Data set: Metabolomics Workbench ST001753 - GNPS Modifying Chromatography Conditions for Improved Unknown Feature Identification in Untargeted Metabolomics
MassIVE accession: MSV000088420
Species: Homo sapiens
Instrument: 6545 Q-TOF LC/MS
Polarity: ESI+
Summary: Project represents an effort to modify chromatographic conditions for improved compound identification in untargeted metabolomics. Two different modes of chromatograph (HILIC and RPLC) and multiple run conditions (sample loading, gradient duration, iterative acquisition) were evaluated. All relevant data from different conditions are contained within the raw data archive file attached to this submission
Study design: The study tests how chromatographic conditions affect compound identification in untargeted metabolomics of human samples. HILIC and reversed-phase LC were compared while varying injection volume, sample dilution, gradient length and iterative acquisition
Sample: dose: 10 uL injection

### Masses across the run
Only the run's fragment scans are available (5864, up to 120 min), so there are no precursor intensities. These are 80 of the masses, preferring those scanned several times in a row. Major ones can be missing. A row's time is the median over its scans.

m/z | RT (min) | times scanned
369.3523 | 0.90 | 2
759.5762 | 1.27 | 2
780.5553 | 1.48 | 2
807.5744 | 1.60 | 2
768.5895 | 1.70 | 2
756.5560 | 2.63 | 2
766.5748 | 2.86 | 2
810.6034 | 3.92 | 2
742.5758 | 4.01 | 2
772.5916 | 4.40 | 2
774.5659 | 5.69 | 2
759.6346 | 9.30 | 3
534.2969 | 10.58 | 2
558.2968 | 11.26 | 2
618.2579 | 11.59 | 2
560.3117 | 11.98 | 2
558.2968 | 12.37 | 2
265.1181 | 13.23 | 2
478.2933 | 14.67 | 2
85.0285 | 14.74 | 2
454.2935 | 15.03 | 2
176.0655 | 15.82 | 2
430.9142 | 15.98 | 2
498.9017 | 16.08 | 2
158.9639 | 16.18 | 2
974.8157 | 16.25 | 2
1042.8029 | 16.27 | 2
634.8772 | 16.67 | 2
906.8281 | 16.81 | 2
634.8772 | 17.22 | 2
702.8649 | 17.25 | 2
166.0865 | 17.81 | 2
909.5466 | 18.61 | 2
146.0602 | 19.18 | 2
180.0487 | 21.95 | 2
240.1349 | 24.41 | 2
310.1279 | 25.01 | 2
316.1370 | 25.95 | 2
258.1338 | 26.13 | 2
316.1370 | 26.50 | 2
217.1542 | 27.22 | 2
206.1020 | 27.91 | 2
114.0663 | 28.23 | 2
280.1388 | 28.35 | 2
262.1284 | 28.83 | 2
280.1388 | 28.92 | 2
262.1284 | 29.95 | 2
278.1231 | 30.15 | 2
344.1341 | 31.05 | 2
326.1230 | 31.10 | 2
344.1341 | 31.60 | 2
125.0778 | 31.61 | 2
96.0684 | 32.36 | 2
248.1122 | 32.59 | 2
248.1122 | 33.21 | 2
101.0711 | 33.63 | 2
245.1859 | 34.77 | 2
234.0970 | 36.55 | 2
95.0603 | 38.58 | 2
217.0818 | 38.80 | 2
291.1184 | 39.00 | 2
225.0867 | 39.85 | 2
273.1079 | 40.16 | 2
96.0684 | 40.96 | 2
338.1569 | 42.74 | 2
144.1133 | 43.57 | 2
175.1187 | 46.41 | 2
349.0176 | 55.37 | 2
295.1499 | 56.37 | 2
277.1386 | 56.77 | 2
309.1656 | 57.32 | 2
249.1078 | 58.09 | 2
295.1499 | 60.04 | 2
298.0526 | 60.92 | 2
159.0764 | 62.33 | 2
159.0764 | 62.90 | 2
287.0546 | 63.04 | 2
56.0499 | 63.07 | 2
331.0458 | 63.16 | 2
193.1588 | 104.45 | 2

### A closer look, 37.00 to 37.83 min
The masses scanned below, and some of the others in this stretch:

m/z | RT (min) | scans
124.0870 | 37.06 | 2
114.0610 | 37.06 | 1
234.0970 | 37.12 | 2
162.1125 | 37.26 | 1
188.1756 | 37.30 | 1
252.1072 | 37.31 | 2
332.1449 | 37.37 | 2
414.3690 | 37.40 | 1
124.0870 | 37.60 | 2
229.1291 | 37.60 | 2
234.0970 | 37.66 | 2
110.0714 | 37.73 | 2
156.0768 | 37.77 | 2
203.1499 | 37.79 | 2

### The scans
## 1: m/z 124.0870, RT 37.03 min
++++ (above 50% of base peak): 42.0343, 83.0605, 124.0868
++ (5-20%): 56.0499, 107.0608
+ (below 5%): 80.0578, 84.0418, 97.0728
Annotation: The ion is C6H10N3+. Estimated probability 0.98.
Peaks:
- m/z 124.0868 C6H10N3+ (precursor)
- m/z 107.0608 C6H7N2+
- m/z 83.0605 C4H7N2+
- m/z 56.0499 C3H6N+
- m/z 42.0343 C2H4N+

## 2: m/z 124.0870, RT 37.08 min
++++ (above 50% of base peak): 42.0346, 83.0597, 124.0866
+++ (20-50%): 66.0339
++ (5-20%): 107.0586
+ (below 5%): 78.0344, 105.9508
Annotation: The ion is C6H10N3+. Estimated probability 0.98.
Peaks:
- m/z 124.0866 C6H10N3+ (precursor)
- m/z 83.0597 C4H7N2+
- m/z 66.0339 C4H4N+
- m/z 42.0346 C2H4N+

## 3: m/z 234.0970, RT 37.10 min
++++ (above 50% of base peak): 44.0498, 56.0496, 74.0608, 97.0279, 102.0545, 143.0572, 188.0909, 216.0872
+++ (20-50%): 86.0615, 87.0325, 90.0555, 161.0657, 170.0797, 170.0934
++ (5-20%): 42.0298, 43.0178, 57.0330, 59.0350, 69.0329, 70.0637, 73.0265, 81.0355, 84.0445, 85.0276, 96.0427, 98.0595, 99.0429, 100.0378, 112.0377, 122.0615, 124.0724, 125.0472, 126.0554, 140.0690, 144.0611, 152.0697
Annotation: The ion is C9H16NO6+. Estimated probability 0.99. Likely class: Carboxylic acids and derivatives.
Peaks:
- m/z 216.0872 C9H14NO5+
- m/z 188.0909 C8H14NO4+
- m/z 152.0697 C8H10NO2+
- m/z 126.0554 C6H8NO2+
- m/z 125.0472 C6H7NO2+•
- m/z 102.0545 C4H8NO2+
- m/z 98.0595 C5H8NO+
- m/z 97.0279 C5H5O2+
- m/z 90.0555 C3H8NO2+
- m/z 85.0276 C4H5O2+
- m/z 84.0445 C4H6NO+
- m/z 74.0608 C3H8NO+
- m/z 69.0329 C4H5O+
- m/z 57.0330 C3H5O+
- m/z 56.0496 C3H6N+
- m/z 44.0498 C2H6N+
- m/z 43.0178 C2H3O+

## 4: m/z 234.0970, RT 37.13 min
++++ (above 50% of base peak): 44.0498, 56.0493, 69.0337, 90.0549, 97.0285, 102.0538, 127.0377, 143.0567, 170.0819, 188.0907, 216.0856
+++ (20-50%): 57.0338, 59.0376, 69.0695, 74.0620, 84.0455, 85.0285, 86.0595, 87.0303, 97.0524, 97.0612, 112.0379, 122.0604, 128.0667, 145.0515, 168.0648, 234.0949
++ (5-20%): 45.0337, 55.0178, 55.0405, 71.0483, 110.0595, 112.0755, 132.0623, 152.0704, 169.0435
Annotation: The ion is C9H16NO6+. Estimated probability 0.99. Likely class: Carboxylic acids and derivatives.
Peaks:
- m/z 234.0949 C9H16NO6+ (precursor)
- m/z 216.0856 C9H14NO5+
- m/z 188.0907 C8H14NO4+
- m/z 170.0819 C8H12NO3+
- m/z 168.0648 C8H10NO3+
- m/z 152.0704 C8H10NO2+
- m/z 145.0515 C9H7NO+•
- m/z 122.0604 C7H8NO+
- m/z 112.0755 C6H10NO+
- m/z 110.0595 C6H8NO+
- m/z 97.0285 C5H5O2+
- m/z 90.0549 C3H8NO2+
- m/z 86.0595 C4H8NO+
- m/z 85.0285 C4H5O2+
- m/z 71.0483 C4H7O+
- m/z 69.0695 C5H9+
- m/z 69.0337 C4H5O+
- m/z 57.0338 C3H5O+
- m/z 56.0493 C3H6N+
- m/z 55.0178 C3H3O+
- m/z 45.0337 C2H5O+
- m/z 44.0498 C2H6N+

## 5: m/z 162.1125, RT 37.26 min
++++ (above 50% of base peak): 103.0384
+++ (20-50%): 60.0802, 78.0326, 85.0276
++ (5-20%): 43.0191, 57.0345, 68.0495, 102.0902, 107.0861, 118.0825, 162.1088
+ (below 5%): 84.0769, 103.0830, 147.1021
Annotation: The ion is C7H16NO3+. Estimated probability 1.00.
Peaks:
- m/z 103.0384 C4H7O3+
- m/z 85.0276 C4H5O2+
- m/z 68.0495 C4H6N+
- m/z 60.0802 C3H10N+

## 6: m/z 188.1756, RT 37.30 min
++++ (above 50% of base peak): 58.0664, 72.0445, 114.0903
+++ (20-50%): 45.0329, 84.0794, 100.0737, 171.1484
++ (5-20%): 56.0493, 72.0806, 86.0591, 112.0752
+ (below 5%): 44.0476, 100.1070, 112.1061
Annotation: Likely formula C9H21N3O ([M+H]+, ion C9H22N3O+). Estimated probability 1.00.
Structure candidates for C9H21N3O [M+H]+, most likely first:
- N8-Acetylspermidine, CC(=O)NCCCCNCCCN: 0.29
- N1-Acetylspermidine, CC(=O)NCCCNCCCCN: 0.07
- CNCCNCCCCNC(C)=O (in silico): 0.03
- other: 0.61
Peaks:
- m/z 171.1484 C9H19N2O+
- m/z 114.0903 C6H12NO+
- m/z 86.0591 C4H8NO+
- m/z 72.0806 C4H10N+
- m/z 72.0445 C3H6NO+
- m/z 56.0493 C3H6N+
- m/z 45.0329 C2H5O+

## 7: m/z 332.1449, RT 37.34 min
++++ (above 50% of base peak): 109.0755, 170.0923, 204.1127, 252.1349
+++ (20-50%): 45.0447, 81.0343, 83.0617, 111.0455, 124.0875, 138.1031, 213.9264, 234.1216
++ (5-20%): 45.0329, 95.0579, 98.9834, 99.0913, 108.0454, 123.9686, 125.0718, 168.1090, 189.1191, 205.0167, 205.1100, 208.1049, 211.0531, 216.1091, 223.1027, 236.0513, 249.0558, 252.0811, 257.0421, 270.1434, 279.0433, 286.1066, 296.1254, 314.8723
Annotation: Likely formula C13H21N3O7 ([M+H]+, ion C13H22N3O7+). Estimated probability 0.93.
Structure candidates for C13H21N3O7 [M+H]+, most likely first:
- Cn1cnc(CC(NCC(=O)C(O)C(O)C(O)CO)C(=O)O)c1 (in silico): 0.08
- Cn1cnc(CC(NCC2(O)OC(CO)C(O)C2O)C(=O)O)c1 (in silico): 0.04
- other: 0.88
Peaks:
- m/z 296.1254 C13H18N3O5+
- m/z 270.1434 C12H20N3O4+
- m/z 252.1349 C12H18N3O3+
- m/z 252.0811 C7H14N3O7+
- m/z 236.0513 C6H10N3O7+
- m/z 204.1127 C11H14N3O+
- m/z 170.0923 C7H12N3O2+
- m/z 138.1031 C7H12N3+
- m/z 125.0718 C6H9N2O+
- m/z 124.0875 C6H10N3+
- m/z 109.0755 C6H9N2+
- m/z 99.0913 C5H11N2+
- m/z 81.0343 C5H5O+
- m/z 45.0329 C2H5O+

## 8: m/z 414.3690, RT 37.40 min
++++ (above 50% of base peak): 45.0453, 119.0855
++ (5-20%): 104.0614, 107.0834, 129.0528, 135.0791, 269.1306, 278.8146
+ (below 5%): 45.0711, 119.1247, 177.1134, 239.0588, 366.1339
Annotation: Low-mass fragments fit 119.0855 C9H11+. Formula candidates: C23H48N3O3+, score 0.46. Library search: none.

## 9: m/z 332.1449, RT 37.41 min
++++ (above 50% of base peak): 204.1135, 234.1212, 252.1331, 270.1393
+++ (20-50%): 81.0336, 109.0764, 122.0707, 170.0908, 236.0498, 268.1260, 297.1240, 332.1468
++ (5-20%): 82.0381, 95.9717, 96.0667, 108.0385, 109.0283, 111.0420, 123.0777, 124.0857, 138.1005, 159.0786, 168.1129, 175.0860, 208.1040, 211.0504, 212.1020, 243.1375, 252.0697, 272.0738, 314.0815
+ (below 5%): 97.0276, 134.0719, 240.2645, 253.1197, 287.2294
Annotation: Likely formula C13H21N3O7 ([M+H]+, ion C13H22N3O7+). Estimated probability 0.95.
Structure candidates for C13H21N3O7 [M+H]+, most likely first:
- Cn1cnc(CC(NCC(=O)C(O)C(O)C(O)CO)C(=O)O)c1 (in silico): 0.08
- Cn1cnc(CC(NCC2(O)OC(CO)C(O)C2O)C(=O)O)c1 (in silico): 0.04
- other: 0.88
Peaks:
- m/z 332.1468 C13H22N3O7+ (precursor)
- m/z 252.1331 C12H18N3O3+
- m/z 236.0498 C6H10N3O7+
- m/z 212.1020 C9H14N3O3+
- m/z 204.1135 C11H14N3O+
- m/z 175.0860 C10H11N2O+
- m/z 168.1129 C8H14N3O+
- m/z 122.0707 C6H8N3+
- m/z 111.0420 C4H5N3O+•
- m/z 109.0764 C6H9N2+
- m/z 109.0283 C6H5O2+
- m/z 81.0336 C5H5O+

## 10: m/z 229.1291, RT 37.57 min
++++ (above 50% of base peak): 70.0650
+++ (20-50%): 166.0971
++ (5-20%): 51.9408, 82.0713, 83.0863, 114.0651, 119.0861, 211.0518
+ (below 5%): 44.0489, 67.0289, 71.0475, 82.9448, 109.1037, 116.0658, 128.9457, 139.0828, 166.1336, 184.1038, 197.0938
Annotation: [M+H]+ of C9H16N4O3, probably CC1NC(=NCCCC(N)C(=O)O)N=C1O. Estimated probability 0.84.
Structure candidates for C9H16N4O3 [M+H]+, most likely first:
- CC1NC(=NCCCC(N)C(=O)O)N=C1O: 0.84
- other: 0.16
Peaks:
- m/z 166.0971 C8H12N3O+
- m/z 114.0651 C4H8N3O+ (*N=C1N=C(O)C(C)N1)
- m/z 83.0863 C6H11+
- m/z 70.0650 C4H8N+

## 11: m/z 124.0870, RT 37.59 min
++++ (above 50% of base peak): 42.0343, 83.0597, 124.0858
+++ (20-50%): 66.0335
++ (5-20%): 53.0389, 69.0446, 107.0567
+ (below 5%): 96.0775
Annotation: The ion is C6H10N3+. Estimated probability 1.00.
Peaks:
- m/z 124.0858 C6H10N3+ (precursor)
- m/z 83.0597 C4H7N2+
- m/z 69.0446 C3H5N2+
- m/z 66.0335 C4H4N+
- m/z 53.0389 C4H5+
- m/z 42.0343 C2H4N+

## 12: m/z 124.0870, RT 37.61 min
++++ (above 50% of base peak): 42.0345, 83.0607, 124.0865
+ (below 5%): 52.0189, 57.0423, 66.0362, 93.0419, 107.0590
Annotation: The ion is C6H10N3+. Estimated probability 0.98.
Peaks:
- m/z 124.0865 C6H10N3+ (precursor)
- m/z 83.0607 C4H7N2+
- m/z 42.0345 C2H4N+

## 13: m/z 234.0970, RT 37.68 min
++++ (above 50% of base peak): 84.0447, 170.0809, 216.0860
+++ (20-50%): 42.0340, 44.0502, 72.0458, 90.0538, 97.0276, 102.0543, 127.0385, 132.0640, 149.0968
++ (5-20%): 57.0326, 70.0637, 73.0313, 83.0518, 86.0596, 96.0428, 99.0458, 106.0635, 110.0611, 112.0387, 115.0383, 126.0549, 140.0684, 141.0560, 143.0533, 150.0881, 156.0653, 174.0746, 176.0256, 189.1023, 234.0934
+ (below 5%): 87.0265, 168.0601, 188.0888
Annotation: The ion is C9H16NO6+. Estimated probability 0.95.
Structure candidates, most likely first:
- CC(=O)OC(CO)C(OC(C)=O)C(N)C=O as [M+H]+: 0.14
- Muramic acid, CC(OC1C(N)C(O)OC(CO)C1O)C(=O)O as [M+H-H2O]+: 0.06
- CC(OC(C(N)C=O)C(O)C(O)CO)C(=O)O as [M+H-H2O]+: 0.04
- other: 0.76
Peaks:
- m/z 216.0860 C9H14NO5+
- m/z 170.0809 C8H12NO3+
- m/z 156.0653 C7H10NO3+
- m/z 127.0385 C6H7O3+
- m/z 126.0549 C6H8NO2+
- m/z 115.0383 C5H7O3+
- m/z 112.0387 C5H6NO2+
- m/z 102.0543 C4H8NO2+
- m/z 97.0276 C5H5O2+
- m/z 86.0596 C4H8NO+
- m/z 84.0447 C4H6NO+
- m/z 57.0326 C3H5O+
- m/z 44.0502 C2H6N+
- m/z 42.0340 C2H4N+

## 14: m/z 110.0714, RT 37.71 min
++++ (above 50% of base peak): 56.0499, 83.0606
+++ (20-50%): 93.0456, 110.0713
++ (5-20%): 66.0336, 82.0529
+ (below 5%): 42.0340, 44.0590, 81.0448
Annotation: The ion is C5H8N3+. Possibly formed in the source. Estimated probability 1.00.
Peaks:
- m/z 110.0713 C5H8N3+ (precursor)
- m/z 93.0456 C5H5N2+
- m/z 83.0606 C4H7N2+
- m/z 66.0336 C4H4N+
- m/z 56.0499 C3H6N+

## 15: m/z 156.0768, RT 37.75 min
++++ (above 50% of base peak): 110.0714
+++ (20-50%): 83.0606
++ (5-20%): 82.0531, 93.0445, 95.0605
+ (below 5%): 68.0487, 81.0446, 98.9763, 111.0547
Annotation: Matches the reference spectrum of histidine. Formula C6H9N3O2, ion [M+H]+, structure NC(Cc1cnc[nH]1)C(=O)O. A positional isomer or stereoisomer could give the same spectrum.
Peaks:
- m/z 111.0547 C5H7N2O+
- m/z 110.0714 C5H8N3+ histidine immonium
- m/z 95.0605 C5H7N2+
- m/z 93.0445 C5H5N2+
- m/z 83.0606 C4H7N2+ (*Cc1cnc[nH]1)
- m/z 81.0446 C4H5N2+ (*Cc1cnc[nH]1)
- m/z 68.0487 C4H6N+

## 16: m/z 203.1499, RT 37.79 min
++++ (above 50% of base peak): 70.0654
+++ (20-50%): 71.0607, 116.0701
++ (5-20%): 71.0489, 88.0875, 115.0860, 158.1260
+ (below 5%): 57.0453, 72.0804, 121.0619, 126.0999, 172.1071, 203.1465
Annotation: Level 2: Symmetric dimethylarginine | C8H18N4O2 | [M+H]+ | CN=C(NC)NCCCC(N)C(=O)O. Compound class: Organic acids and derivatives > Carboxylic acids and derivatives.
Peaks:
- m/z 172.1071 C7H14N3O2+
- m/z 116.0701 C5H10NO2+ (*CCCC(N)C(=O)O)
- m/z 115.0860 C5H11N2O+
- m/z 88.0875 C3H10N3+
- m/z 72.0804 C4H10N+
- m/z 71.0607 C3H7N2+
- m/z 70.0654 C4H8N+
- m/z 57.0453 C2H5N2+

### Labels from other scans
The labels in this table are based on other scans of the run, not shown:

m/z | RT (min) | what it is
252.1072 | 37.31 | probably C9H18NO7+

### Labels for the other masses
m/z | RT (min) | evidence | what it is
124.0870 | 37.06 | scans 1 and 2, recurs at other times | C6H10N3+ (perhaps background, or a peak's tail)
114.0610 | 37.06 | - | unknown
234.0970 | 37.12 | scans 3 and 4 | C9H16NO6+
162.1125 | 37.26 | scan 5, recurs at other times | C7H16NO3+ (perhaps background, or a peak's tail)
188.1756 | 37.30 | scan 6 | probably C9H21N3O [M+H]+
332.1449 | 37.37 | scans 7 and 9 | probably C13H21N3O7 [M+H]+
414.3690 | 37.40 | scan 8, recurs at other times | unknown (perhaps background, or a peak's tail)
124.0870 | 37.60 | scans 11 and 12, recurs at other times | C6H10N3+ (perhaps background, or a peak's tail)
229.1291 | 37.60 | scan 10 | likely CC1NC(=NCCCC(N)C(=O)O)N=C1O, C9H16N4O3 [M+H]+
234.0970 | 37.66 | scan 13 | C9H16NO6+
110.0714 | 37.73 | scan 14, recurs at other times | C5H8N3+ (perhaps background, or a peak's tail)
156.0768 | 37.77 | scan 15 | putatively histidine, C6H9N3O2 [M+H]+
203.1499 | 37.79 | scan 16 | putatively Symmetric dimethylarginine, C8H18N4O2 [M+H]+